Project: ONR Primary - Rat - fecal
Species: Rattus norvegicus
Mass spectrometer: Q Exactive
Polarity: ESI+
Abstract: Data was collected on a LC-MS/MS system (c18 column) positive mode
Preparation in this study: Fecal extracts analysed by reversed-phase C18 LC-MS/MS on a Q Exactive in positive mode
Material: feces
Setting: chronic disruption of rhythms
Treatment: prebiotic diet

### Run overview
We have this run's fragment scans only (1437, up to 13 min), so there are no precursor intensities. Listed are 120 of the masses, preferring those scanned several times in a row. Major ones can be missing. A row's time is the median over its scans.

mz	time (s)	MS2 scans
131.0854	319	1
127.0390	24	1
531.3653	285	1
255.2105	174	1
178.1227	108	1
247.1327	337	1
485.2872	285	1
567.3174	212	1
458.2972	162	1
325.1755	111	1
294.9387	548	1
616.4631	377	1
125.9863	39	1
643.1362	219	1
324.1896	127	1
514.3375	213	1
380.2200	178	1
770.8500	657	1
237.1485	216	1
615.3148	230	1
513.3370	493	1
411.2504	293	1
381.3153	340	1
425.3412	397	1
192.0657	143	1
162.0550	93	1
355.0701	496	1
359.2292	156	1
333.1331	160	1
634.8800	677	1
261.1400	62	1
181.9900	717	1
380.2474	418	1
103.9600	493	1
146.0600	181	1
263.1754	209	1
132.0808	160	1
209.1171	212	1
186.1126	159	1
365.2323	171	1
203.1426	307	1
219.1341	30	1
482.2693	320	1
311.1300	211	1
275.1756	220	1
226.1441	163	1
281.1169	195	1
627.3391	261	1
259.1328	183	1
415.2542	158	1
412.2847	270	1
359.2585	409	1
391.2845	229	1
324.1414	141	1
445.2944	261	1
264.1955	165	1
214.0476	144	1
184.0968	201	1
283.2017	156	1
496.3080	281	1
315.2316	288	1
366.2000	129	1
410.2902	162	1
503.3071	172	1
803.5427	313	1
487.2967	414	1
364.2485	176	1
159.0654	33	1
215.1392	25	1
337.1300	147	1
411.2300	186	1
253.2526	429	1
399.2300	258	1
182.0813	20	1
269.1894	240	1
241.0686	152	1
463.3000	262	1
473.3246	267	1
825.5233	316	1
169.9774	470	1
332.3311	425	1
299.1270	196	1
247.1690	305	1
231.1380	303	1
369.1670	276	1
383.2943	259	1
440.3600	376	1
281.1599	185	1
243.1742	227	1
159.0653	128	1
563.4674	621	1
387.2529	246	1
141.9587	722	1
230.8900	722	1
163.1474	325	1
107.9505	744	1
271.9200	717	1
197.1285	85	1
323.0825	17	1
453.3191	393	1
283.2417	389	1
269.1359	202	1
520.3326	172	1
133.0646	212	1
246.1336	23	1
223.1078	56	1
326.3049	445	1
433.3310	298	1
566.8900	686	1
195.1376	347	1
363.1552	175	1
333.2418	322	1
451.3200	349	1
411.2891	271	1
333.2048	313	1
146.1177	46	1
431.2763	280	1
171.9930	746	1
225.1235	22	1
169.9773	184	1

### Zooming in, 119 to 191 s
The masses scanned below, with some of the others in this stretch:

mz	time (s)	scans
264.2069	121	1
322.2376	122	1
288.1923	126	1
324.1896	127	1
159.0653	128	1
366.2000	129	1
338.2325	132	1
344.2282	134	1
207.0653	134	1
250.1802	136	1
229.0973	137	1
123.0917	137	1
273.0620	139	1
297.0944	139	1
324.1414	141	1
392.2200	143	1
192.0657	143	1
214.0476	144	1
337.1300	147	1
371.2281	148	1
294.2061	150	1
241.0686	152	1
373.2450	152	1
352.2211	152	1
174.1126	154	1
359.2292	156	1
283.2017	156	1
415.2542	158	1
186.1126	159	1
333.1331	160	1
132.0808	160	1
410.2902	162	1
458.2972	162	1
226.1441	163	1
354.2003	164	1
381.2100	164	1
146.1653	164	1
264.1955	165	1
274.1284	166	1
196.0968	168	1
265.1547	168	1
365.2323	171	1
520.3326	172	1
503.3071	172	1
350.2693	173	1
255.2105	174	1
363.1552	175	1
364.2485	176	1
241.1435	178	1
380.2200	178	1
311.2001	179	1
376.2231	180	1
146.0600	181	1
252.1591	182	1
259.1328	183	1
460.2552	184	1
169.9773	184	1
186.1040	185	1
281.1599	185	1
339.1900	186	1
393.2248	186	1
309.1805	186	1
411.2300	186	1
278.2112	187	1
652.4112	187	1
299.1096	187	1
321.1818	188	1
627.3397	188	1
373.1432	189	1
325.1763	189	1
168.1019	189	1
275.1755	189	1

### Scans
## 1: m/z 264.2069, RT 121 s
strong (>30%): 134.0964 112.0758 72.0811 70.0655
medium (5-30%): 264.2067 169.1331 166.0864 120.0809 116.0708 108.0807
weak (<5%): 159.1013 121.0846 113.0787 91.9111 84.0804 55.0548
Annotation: Ion C15H26N3O+, likely [M+H]+ of C15H25N3O; structure open. Estimated probability 0.70.
Peak formulas, by exact mass: 264.2067 precursor; 169.1331 C9H17N2O+ loss of C6H9N; 134.0964 C9H12N+; 120.0809 C8H10N+; 112.0758 C6H10NO+; 108.0807 C7H10N+; 72.0811 C4H10N+; 70.0655 C4H8N+; 55.0548 C4H7+

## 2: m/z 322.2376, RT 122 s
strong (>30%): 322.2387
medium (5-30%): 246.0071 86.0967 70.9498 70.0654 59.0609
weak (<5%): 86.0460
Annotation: Ion formula probably C19H32NO3+.

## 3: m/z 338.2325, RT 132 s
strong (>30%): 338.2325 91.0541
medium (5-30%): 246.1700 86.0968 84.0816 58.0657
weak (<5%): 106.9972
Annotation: Ion formula C19H32NO4+; adduct and structure open. Estimated probability 0.97. Likely class: Benzene and substituted derivatives.
Peak formulas, by exact mass: 338.2325 precursor; 246.1700 C12H24NO4+ loss of C7H8; 91.0541 C7H7+; 86.0968 C5H12N+; 84.0816 C5H10N+; 58.0657 C3H8N+

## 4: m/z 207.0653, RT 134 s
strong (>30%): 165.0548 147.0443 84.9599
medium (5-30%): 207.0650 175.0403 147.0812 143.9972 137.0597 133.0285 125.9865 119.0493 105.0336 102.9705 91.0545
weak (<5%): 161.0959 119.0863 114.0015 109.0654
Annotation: Ion formula C11H11O4+; adduct and structure open. Estimated probability 0.98.
Peak formulas, by exact mass: 207.0650 precursor; 165.0548 C9H9O3+ loss of C2H2O; 147.0443 C9H7O2+ loss of C2H4O2; 137.0597 C8H9O2+ loss of C3H2O2; 133.0285 C8H5O2+ loss of C3H6O2; 119.0493 C8H7O+ loss of C3H4O3; 105.0336 C7H5O+; 91.0545 C7H7+

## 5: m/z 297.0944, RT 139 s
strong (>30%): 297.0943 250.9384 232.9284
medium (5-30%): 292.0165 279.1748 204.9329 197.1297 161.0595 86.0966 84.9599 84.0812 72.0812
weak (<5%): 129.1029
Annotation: Reads as inorganic or metal-containing ion. Estimated probability 0.80.

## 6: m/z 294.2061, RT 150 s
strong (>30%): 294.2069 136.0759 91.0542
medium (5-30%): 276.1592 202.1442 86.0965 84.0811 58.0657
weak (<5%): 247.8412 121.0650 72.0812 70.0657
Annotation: Ion formula C17H28NO3+; adduct and structure open. Estimated probability 0.99.
Ranked candidates: C[N+](C)(CCCCCCC(O)C(=O)O)Cc1ccccc1 as [M]+ (in silico): 0.18; octyl 2-amino-3-(4-hydroxyphenyl)propanoate, CCCCCCCCOC(=O)C(N)Cc1ccc(O)cc1 as [M+H]+: 0.06; not listed: 0.76
Peak formulas, by exact mass: 294.2069 precursor; 202.1442 C10H20NO3+ loss of C7H8; 136.0759 C8H10NO+; 121.0650 C8H9O+; 91.0542 C7H7+; 86.0965 C5H12N+; 84.0811 C5H10N+; 72.0812 C4H10N+; 70.0657 C4H8N+; 58.0657 C3H8N+

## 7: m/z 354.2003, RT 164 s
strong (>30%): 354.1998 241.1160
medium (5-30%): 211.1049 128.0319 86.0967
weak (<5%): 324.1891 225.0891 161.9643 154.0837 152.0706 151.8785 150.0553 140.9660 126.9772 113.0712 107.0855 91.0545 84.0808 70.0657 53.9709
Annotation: Ion C15H29N3NaO5+, likely [M+Na]+ of C15H29N3O5; structure open. Estimated probability 0.90.
Ranked candidates for C15H29N3O5 [M+Na]+: Ile-Ser-Ile, CCC(C)C(N)C(=O)NC(CO)C(=O)NC(C(=O)O)C(C)CC: 0.12; not listed: 0.88
Peak formulas, by exact mass: 354.1998 precursor; 324.1891 C14H27N3NaO4+ loss of CH2O; 241.1160 C9H18N2NaO4+; 211.1049 C8H16N2NaO3+; 154.0837 C6H13NNaO2+; 152.0706 C8H10NO2+; 150.0553 C8H8NO2+; 128.0319 C3H7NNaO3+; 113.0712 C5H9N2O+; 107.0855 C8H11+; 91.0545 C7H7+; 86.0967 C5H12N+; 84.0808 C5H10N+; 70.0657 C4H8N+

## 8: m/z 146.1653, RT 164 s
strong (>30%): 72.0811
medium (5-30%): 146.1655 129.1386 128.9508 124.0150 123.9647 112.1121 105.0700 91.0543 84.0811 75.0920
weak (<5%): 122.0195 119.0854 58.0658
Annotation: Ion C7H20N3+, likely [M+H]+ of C7H19N3; structure open. Estimated probability 0.98. Likely class: Organonitrogen compounds.
Ranked candidates for C7H19N3 [M+H]+: spermidine, NCCCCNCCCN: 0.22; not listed: 0.78
Peak formulas, by exact mass: 146.1655 precursor; 129.1386 C7H17N2+ loss of NH3; 75.0920 C3H11N2+ loss of C4H9N; 72.0811 C4H10N+ loss of C3H10N2

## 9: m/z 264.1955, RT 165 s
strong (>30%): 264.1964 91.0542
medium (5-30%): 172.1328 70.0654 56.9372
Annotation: Ion C16H26NO2+, likely [M+H]+ of C16H25NO2; structure open. Estimated probability 0.88.
Ranked candidates for C16H25NO2 [M+H]+: 2-[1-benzyl-4-(2-hydroxyethyl)piperidin-4-yl]ethanol, OCCC1(CCO)CCN(Cc2ccccc2)CC1: 0.24; not listed: 0.76
Peak formulas, by exact mass: 264.1964 precursor; 172.1328 C9H18NO2+ loss of C7H8; 91.0542 C7H7+; 70.0654 C4H8N+

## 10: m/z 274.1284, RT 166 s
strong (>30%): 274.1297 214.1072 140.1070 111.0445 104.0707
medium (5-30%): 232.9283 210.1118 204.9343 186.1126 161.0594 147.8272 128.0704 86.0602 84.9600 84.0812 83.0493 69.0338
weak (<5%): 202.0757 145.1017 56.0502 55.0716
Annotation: Ion formula C12H20NO6+; adduct and structure open. Estimated probability 0.93.
Peak formulas, by exact mass: 274.1297 precursor; 214.1072 C10H16NO4+ loss of C2H4O2; 210.1118 C11H16NO3+ loss of CH2O2 + H2O; 186.1126 C9H16NO3+ loss of C3H4O3; 161.0594 C10H9O2+; 145.1017 C11H13+; 140.1070 C8H14NO+; 128.0704 C6H10NO2+; 111.0445 C6H7O2+; 104.0707 C4H10NO2+; 86.0602 C4H8NO+; 84.0812 C5H10N+; 83.0493 C5H7O+; 69.0338 C4H5O+; 56.0502 C3H6N+

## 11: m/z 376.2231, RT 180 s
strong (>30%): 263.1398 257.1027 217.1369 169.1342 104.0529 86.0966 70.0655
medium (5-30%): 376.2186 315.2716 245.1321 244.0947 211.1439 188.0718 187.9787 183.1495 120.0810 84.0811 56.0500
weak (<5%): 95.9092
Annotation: Ion C20H30N3O4+, likely [M+H]+ of C20H29N3O4; structure open. Estimated probability 0.73.
Peak formulas, by exact mass: 263.1398 C14H19N2O3+; 245.1321 C19H17+; 211.1439 C11H19N2O2+; 188.0718 C11H10NO2+; 183.1495 C10H19N2O+; 169.1342 C9H17N2O+; 120.0810 C8H10N+; 86.0966 C5H12N+; 84.0811 C5H10N+; 70.0655 C4H8N+; 56.0500 C3H6N+

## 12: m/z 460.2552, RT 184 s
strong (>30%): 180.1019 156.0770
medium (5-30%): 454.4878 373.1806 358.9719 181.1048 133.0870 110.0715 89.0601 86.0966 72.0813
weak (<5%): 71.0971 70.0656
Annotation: Ion formula probably C23H34N5O5+. This ion alone may not settle the call. Estimated probability 0.51.
Peak formulas, by exact mass: 180.1019 C10H14NO2+; 156.0770 C6H10N3O2+; 110.0715 C5H8N3+; 86.0966 C5H12N+; 72.0813 C4H10N+; 70.0656 C4H8N+

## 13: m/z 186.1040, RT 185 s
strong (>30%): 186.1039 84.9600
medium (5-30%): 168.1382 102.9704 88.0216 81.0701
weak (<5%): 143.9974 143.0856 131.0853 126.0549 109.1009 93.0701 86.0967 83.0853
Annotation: Small ions: 143.0856 C11H11+, 131.0853 C10H11+, 109.1009 C8H13+, 93.0701 C7H9+, 86.0967 C5H12N+, 83.0853 C6H11+, 81.0701 C6H9+. Formula: undetermined. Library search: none.

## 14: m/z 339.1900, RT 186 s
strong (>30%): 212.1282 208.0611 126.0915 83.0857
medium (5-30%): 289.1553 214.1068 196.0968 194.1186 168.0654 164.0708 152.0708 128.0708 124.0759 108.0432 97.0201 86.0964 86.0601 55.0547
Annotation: Small ions: 86.0964 C5H12N+, 86.0601 C4H8NO+, 83.0857 C6H11+, 55.0547 C4H7+. Formula candidates: C17H27N2O5+, score 0.24. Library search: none.

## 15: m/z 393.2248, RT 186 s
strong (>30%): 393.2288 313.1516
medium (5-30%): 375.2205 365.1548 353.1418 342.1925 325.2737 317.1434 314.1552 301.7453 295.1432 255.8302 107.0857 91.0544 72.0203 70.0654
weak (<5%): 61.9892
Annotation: Ion formula probably C20H34NaO6+. A better scan would help confirm this. Much of the strong signal is not assigned to this ion.

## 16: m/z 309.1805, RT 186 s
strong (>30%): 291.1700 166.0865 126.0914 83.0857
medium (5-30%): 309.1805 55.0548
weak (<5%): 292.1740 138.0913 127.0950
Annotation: Ion formula probably C14H26N2NaO4+. The call may need more than this one scan. Estimated probability 0.53.
Peak formulas, by exact mass: 309.1805 precursor; 166.0865 C9H12NO2+; 138.0913 C8H12NO+; 126.0914 C7H12NO+; 83.0857 C6H11+; 55.0548 C4H7+

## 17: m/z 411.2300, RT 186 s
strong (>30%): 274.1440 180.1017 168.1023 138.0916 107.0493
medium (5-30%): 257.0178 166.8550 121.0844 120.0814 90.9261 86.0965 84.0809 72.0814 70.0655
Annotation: Ion C24H31N2O4+, likely [M+H]+ of C24H30N2O4; structure open. Estimated probability 0.87.
Peak formulas, by exact mass: 274.1440 C16H20NO3+; 180.1017 C10H14NO2+; 168.1023 C9H14NO2+; 138.0916 C8H12NO+; 120.0814 C8H10N+; 107.0493 C7H7O+; 86.0965 C5H12N+; 84.0809 C5H10N+; 72.0814 C4H10N+; 70.0655 C4H8N+

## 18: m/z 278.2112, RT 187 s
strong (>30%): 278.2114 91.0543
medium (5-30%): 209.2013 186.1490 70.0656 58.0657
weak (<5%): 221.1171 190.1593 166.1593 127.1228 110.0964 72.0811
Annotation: Ion C17H28NO2+, likely [M]+ of C17H28NO2; structure open. Estimated probability 0.87. Likely class: Benzene and substituted derivatives.
Ranked candidates for C17H28NO2 [M]+: C[N+](C)(CCCCCCCC(=O)O)Cc1ccccc1 (in silico): 0.24; not listed: 0.76
Peak formulas, by exact mass: 278.2114 precursor; 190.1593 C13H20N+ loss of C4H8O2; 186.1490 C10H20NO2+ loss of C7H8; 166.1593 C11H20N+; 110.0964 C7H12N+; 91.0543 C7H7+; 72.0811 C4H10N+; 70.0656 C4H8N+; 58.0657 C3H8N+

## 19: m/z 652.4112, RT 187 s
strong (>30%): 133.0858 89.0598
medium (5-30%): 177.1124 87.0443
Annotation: Likely HO-PEG14-OH, OCCOCCOCCOCCOCCOCCOCCOCCOCCOCCOCCOCCOCCOCCO (C28H58O15, [M+NH4]+). Estimated probability 0.86. Likely class: Organooxygen compounds.
Ranked candidates for C28H58O15 [M+NH4]+: HO-PEG14-OH, OCCOCCOCCOCCOCCOCCOCCOCCOCCOCCOCCOCCOCCOCCO: 0.86; not listed: 0.14
Peak formulas, by exact mass: 177.1124 C8H17O4+; 133.0858 C6H13O3+; 89.0598 C4H9O2+; 87.0443 C4H7O2+

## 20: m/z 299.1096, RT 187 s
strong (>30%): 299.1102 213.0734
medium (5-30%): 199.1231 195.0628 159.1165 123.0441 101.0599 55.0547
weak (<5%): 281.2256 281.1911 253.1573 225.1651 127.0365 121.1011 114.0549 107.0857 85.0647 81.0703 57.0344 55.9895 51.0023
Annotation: Ion formula probably C12H20NaO7+. Estimated probability 0.66.
Ranked candidates for C12H20O7 [M+Na]+: 3R-[3R-(3R-Hydroxybutyryloxy)-butyryloxy)buteric acid, CC(O)CC(=O)OC(C)CC(=O)OC(C)CC(=O)O: 0.32; not listed: 0.68
Peak formulas, by exact mass: 299.1102 precursor; 213.0734 C8H14NaO5+ loss of C4H6O2; 195.0628 C8H12NaO4+; 127.0365 C4H8NaO3+; 123.0441 C7H7O2+; 121.1011 C9H13+; 107.0857 C8H11+; 101.0599 C5H9O2+; 85.0647 C5H9O+; 81.0703 C6H9+; 57.0344 C3H5O+; 55.0547 C4H7+

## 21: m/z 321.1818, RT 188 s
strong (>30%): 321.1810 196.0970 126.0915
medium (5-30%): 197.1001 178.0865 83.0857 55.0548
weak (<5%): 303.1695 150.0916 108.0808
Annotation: Ion formula probably C17H25N2O4+. Estimated probability 0.81.
Peak formulas, by exact mass: 321.1810 precursor; 303.1695 C17H23N2O3+ loss of H2O; 196.0970 C10H14NO3+; 178.0865 C10H12NO2+; 150.0916 C9H12NO+; 126.0915 C7H12NO+; 108.0808 C7H10N+; 83.0857 C6H11+; 55.0548 C4H7+

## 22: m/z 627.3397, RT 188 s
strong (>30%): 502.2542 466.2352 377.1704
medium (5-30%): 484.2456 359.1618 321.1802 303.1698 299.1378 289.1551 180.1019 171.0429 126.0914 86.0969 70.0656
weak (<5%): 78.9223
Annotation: Ion formula probably C33H47N4O8+. Estimated probability 0.63.
Peak formulas, by exact mass: 502.2542 C26H36N3O7+; 484.2456 C26H34N3O6+; 466.2352 C26H32N3O5+; 377.1704 C19H25N2O6+; 359.1618 C19H23N2O5+; 321.1802 C17H25N2O4+; 303.1698 C17H23N2O3+; 299.1378 C17H19N2O3+; 289.1551 C16H21N2O3+; 180.1019 C10H14NO2+; 126.0914 C7H12NO+; 86.0969 C5H12N+; 70.0656 C4H8N+

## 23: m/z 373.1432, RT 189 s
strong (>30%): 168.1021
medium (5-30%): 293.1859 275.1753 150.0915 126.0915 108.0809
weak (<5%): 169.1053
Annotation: Losses from the precursor: SO3 to 293.1859. Small ions: 108.0809 C7H10N+. Formula candidates: C16H25N2O6S+, score 0.29. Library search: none.

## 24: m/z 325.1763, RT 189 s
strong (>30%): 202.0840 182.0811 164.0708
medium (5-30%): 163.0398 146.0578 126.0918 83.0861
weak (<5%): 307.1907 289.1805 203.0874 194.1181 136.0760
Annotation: Ion formula C19H26NaO3+; adduct and structure open. This ion alone may not settle the call. Much of the strong signal is not assigned to this ion.

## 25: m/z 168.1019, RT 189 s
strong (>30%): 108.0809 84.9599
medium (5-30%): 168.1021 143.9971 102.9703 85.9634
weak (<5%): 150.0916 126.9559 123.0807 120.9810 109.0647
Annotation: Ion formula probably C9H14NO2+. Much of the strong signal is not assigned to this ion.

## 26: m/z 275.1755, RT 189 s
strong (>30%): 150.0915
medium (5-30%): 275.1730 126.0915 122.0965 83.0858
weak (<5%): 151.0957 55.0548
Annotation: Ion C16H23N2O2+, likely [M+H]+ of C16H22N2O2; structure open. Estimated probability 0.71.
Peak formulas, by exact mass: 275.1730 precursor; 150.0915 C9H12NO+; 126.0915 C7H12NO+; 122.0965 C8H12N+; 83.0858 C6H11+

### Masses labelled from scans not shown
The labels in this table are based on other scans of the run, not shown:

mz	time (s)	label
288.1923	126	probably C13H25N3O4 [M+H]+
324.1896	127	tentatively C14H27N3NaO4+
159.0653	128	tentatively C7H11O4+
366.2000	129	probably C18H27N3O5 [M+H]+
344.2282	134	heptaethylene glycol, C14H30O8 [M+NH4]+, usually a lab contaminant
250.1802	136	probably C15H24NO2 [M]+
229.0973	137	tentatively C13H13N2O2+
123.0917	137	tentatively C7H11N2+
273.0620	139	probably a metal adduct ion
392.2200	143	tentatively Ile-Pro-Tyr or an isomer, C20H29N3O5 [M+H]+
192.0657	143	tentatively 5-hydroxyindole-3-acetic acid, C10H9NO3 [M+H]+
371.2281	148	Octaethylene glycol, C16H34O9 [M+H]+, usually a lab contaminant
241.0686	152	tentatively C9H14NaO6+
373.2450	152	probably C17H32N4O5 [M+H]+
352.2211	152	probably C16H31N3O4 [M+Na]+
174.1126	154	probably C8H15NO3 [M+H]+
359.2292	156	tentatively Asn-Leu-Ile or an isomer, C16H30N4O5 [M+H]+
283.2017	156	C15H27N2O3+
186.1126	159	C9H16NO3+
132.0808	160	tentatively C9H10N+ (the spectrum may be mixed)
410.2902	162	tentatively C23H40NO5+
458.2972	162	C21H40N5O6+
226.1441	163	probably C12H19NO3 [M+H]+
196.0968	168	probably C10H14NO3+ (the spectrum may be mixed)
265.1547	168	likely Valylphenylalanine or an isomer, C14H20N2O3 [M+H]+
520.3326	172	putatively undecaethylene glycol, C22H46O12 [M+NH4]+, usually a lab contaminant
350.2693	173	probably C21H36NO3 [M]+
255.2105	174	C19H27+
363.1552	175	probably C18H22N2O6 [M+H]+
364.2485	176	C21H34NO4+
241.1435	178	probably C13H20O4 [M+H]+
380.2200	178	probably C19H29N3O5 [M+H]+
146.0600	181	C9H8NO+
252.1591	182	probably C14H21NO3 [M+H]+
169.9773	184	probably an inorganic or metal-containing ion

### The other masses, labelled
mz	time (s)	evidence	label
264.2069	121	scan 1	probably C15H25N3O [M+H]+
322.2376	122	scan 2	tentatively C19H32NO3+
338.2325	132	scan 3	C19H32NO4+
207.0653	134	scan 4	C11H11O4+
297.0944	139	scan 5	probably an inorganic or metal-containing ion
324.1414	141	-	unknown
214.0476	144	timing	probably [M+Na]+ of the molecule that gives 192.0657 (tentatively 5-hydroxyindole-3-acetic acid)
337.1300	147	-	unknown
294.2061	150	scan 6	C17H28NO3+
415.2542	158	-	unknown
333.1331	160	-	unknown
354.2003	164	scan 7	probably C15H29N3O5 [M+Na]+
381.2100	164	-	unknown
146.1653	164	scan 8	probably C7H19N3 [M+H]+
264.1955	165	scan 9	probably C16H25NO2 [M+H]+
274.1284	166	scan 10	C12H20NO6+
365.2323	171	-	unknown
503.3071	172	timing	probably [M+H]+ of the molecule that gives 520.3326 (putatively undecaethylene glycol), usually a lab contaminant
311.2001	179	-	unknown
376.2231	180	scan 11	probably C20H29N3O4 [M+H]+
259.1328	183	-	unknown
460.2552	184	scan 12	tentatively C23H34N5O5+
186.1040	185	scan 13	unknown
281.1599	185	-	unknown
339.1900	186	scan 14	unknown
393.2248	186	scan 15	tentatively C20H34NaO6+ (the spectrum may be mixed)
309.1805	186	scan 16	tentatively C14H26N2NaO4+
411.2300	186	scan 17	probably C24H30N2O4 [M+H]+
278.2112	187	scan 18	probably C17H28NO2 [M]+
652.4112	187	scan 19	likely HO-PEG14-OH, C28H58O15 [M+NH4]+, usually a lab contaminant
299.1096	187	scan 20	tentatively C12H20NaO7+
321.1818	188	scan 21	tentatively C17H25N2O4+
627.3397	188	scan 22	tentatively C33H47N4O8+
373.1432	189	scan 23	unknown
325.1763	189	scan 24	probably C19H26NaO3+ (the spectrum may be mixed)
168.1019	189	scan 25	tentatively C9H14NO2+ (the spectrum may be mixed)
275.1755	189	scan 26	probably C16H22N2O2 [M+H]+

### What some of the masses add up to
- At 143 s, 2 masses probably come from one molecule, tentatively 5-hydroxyindole-3-acetic acid (C10H9NO3): 192.0657 [M+H]+ and 214.0476 [M+Na]+.
- At 172 s, 2 masses probably come from one molecule, putatively undecaethylene glycol (C22H46O12), usually a lab contaminant: 520.3326 [M+NH4]+ and 503.3071 [M+H]+.